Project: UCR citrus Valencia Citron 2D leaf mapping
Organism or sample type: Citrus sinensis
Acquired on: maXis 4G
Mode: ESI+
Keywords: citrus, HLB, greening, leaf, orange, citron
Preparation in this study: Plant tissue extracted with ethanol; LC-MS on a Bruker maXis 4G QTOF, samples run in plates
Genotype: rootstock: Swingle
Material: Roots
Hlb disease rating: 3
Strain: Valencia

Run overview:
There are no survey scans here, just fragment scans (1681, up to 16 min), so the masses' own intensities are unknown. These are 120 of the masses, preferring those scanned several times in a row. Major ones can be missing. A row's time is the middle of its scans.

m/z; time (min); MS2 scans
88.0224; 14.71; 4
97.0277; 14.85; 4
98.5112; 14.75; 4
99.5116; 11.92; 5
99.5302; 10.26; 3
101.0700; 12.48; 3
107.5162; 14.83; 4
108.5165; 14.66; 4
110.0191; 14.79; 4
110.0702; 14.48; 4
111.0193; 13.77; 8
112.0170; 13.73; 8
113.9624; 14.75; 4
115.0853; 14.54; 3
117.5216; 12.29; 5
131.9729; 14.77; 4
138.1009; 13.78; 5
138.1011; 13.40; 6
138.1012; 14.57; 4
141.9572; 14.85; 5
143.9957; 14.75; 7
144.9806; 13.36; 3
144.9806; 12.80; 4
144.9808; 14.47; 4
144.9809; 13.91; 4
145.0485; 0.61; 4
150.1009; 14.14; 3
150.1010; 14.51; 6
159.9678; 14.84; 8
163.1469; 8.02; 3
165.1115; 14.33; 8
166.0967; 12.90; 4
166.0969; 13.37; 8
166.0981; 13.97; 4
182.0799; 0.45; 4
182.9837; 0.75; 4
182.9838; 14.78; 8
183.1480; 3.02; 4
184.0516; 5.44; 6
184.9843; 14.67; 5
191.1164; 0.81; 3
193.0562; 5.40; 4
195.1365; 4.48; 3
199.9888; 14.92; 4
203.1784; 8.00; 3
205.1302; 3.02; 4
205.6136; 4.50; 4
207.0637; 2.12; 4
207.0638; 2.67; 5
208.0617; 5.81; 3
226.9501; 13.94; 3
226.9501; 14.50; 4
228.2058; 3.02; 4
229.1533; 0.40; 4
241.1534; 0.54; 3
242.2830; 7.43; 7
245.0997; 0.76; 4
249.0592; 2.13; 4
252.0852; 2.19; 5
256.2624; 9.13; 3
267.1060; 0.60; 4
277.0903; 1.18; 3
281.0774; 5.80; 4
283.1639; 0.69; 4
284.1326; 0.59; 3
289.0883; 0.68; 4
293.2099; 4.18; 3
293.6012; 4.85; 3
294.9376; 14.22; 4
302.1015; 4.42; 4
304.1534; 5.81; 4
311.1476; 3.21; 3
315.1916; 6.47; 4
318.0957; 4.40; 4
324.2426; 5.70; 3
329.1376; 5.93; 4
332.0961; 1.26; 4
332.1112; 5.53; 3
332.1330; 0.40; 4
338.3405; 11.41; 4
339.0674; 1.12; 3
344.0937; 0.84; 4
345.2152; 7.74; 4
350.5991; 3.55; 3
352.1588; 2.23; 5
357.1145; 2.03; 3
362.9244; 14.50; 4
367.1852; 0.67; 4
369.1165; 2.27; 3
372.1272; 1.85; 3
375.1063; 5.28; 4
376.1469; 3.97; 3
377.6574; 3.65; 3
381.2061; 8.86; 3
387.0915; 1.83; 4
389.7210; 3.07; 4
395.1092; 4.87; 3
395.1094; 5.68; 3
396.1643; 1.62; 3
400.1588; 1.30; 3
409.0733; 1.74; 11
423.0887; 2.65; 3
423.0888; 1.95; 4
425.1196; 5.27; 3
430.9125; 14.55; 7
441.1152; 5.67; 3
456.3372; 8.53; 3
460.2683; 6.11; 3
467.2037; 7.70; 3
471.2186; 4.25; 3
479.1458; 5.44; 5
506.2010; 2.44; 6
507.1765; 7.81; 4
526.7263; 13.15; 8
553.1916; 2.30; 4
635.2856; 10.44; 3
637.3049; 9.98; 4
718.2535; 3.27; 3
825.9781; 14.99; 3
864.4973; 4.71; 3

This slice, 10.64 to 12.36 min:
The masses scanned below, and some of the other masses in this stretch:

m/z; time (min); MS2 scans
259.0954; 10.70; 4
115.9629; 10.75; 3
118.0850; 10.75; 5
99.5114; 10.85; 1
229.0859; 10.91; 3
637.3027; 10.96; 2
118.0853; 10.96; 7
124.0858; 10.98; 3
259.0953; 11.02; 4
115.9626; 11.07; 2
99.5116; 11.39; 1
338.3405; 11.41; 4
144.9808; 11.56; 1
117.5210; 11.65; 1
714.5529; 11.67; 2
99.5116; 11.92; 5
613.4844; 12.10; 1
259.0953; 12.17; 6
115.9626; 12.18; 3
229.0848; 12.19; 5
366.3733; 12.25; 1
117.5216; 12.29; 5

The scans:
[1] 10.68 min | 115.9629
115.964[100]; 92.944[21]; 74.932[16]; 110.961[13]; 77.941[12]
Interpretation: Reads as inorganic or metal-containing ion. Estimated probability 0.80.

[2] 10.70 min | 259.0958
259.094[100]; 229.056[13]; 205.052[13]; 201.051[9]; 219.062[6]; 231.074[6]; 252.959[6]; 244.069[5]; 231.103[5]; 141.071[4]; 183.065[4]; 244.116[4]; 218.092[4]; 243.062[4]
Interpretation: Ion formula probably C15H15O4+.

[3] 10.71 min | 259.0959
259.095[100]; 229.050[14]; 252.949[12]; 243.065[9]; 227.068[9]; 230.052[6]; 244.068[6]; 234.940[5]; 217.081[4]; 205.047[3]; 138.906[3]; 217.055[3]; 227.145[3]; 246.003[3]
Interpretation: The ion is C15H15O4+.

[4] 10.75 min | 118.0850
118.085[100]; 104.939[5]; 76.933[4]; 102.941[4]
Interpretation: Reads as inorganic or metal-containing ion. A better scan would help confirm this. Estimated probability 0.71.

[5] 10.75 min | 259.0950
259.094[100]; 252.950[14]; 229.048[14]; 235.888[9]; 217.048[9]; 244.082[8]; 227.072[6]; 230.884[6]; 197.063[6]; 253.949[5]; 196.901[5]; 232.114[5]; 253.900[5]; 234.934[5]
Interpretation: The ion is C15H15O4+. A better scan would help confirm this.

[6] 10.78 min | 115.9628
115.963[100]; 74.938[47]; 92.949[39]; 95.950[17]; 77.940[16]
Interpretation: Reads as inorganic or metal-containing ion. A better scan would help confirm this. Estimated probability 0.77.

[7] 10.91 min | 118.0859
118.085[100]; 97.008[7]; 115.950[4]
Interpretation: The ion is C5H12NO2+. A better scan would help confirm this.

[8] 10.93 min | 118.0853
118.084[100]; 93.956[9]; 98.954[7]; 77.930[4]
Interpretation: The ion is C5H12NO2+. A better scan would help confirm this.

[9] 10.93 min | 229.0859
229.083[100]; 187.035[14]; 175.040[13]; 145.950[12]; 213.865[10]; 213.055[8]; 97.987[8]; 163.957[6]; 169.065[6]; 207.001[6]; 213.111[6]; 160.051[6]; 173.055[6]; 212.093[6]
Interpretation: Ion formula probably C14H13O3+.

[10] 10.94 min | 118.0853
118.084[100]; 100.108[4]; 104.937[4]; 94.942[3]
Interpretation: The ion is C5H12NO2+. A better scan would help confirm this.

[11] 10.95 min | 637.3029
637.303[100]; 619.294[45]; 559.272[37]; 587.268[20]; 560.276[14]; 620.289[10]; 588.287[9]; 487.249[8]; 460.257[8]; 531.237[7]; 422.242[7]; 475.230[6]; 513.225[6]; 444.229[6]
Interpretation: Ion formula probably C37H41N4O6+. A better scan would help confirm this.

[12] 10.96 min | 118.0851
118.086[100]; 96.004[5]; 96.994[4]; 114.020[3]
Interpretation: The ion is C5H12NO2+. A better scan would help confirm this.

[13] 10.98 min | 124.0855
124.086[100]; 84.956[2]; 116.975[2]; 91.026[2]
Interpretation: Reads as inorganic or metal-containing ion. A better scan would help confirm this. Estimated probability 0.74.

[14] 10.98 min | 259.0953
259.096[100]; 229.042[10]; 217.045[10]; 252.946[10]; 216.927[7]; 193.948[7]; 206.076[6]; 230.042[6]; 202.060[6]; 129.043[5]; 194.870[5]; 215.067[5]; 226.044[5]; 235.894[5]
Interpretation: The ion is C15H15O4+. A better scan would help confirm this.

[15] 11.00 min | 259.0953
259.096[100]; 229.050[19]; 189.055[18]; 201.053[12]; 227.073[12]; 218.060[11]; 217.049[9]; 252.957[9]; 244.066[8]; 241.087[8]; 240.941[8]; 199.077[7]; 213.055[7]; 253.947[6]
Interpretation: Ion formula probably C15H15O4+.

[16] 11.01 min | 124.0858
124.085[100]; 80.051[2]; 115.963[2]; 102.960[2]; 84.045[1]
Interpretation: Ion formula probably C6H10N3+. A better scan would help confirm this.

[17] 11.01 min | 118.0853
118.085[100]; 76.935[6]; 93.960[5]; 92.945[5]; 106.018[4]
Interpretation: The ion is C5H12NO2+. A better scan would help confirm this.

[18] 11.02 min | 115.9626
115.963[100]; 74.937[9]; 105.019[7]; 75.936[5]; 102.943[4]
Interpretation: Reads as inorganic or metal-containing ion. A better scan would help confirm this. Estimated probability 0.78.

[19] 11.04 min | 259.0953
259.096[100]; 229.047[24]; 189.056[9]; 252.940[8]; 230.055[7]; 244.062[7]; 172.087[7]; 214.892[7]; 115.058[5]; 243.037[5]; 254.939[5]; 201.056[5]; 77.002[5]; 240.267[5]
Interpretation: The ion is C15H15O4+. A better scan would help confirm this.

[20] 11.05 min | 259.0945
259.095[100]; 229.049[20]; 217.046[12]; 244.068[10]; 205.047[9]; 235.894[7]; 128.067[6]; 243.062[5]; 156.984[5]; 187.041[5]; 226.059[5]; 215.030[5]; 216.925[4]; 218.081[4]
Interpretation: The ion is C15H15O4+. A better scan would help confirm this.

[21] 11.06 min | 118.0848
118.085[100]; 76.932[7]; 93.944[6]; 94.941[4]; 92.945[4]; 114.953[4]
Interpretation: Reads as inorganic or metal-containing ion. A better scan would help confirm this. Estimated probability 0.73.

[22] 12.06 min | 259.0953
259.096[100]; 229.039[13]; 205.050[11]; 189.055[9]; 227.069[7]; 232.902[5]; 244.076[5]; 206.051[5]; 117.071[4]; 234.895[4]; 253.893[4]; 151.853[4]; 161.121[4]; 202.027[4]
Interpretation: The ion is C15H15O4+. A better scan would help confirm this.

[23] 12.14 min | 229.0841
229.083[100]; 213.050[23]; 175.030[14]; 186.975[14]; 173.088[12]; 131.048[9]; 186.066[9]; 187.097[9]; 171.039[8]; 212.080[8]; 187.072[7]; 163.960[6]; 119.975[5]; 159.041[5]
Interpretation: The ion is C14H13O3+. A better scan would help confirm this.

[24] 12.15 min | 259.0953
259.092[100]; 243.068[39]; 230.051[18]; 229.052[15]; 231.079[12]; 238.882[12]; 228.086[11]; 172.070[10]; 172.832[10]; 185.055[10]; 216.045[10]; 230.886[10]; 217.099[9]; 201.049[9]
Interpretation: The ion is C15H15O4+. A better scan would help confirm this.

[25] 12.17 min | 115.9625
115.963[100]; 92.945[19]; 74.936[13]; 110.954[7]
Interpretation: Reads as inorganic or metal-containing ion. Estimated probability 0.80.

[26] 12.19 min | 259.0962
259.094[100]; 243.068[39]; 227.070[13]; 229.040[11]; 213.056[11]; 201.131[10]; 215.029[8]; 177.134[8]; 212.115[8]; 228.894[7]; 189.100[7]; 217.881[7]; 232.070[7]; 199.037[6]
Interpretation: The ion is C15H15O4+. A better scan would help confirm this.

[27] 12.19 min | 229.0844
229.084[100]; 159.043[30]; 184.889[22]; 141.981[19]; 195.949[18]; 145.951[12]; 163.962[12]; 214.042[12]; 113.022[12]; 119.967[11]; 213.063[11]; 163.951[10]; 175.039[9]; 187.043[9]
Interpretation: The ion is C14H13O3+. A better scan would help confirm this.

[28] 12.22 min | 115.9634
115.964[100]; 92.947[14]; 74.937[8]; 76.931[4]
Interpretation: Reads as inorganic or metal-containing ion. Estimated probability 0.80.

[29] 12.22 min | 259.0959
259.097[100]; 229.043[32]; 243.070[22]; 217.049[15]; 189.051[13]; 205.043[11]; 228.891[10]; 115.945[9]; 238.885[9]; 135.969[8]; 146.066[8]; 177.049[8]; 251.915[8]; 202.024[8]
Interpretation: Ion formula probably C15H15O4+.

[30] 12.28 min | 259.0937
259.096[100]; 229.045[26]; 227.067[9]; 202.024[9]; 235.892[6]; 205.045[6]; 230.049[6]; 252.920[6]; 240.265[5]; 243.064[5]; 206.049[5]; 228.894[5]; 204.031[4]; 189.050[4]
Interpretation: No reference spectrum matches. Ranked ion formulas (unconfirmed): C8H20O7P+, score 0.42. Precursor loses CH4O to 227.067.

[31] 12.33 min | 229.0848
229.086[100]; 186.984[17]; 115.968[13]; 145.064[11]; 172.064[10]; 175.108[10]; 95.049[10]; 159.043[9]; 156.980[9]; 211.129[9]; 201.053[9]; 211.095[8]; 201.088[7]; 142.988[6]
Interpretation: The ion is C14H13O3+. A better scan would help confirm this.

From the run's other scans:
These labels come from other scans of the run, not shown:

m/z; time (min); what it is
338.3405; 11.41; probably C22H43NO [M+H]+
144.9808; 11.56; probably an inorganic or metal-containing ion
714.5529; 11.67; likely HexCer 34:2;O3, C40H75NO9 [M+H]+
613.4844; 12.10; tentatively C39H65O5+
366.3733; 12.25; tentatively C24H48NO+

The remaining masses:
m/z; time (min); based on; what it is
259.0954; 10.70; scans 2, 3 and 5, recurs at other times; tentatively C15H15O4+ (perhaps background, or a peak's tail)
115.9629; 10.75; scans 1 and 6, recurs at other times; probably an inorganic or metal-containing ion (perhaps background, or a peak's tail)
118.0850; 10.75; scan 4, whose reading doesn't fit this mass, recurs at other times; unassigned (perhaps background, or a peak's tail)
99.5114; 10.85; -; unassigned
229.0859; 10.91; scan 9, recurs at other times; tentatively C14H13O3+ (perhaps background, or a peak's tail)
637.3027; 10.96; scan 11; tentatively C37H41N4O6+
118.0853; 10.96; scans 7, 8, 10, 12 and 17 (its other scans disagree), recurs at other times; probably C5H12NO2+ (perhaps background, or a peak's tail)
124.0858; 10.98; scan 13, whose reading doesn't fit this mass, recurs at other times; unassigned (perhaps background, or a peak's tail)
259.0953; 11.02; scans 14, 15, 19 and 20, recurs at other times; probably C15H15O4+ (perhaps background, or a peak's tail)
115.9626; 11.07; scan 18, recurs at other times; probably an inorganic or metal-containing ion (perhaps background, or a peak's tail)
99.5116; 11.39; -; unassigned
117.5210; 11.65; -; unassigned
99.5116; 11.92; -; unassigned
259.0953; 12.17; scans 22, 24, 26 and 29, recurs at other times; probably C15H15O4+ (perhaps background, or a peak's tail)
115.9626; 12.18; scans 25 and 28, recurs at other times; probably an inorganic or metal-containing ion (perhaps background, or a peak's tail)
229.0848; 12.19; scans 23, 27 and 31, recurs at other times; probably C14H13O3+ (perhaps background, or a peak's tail)
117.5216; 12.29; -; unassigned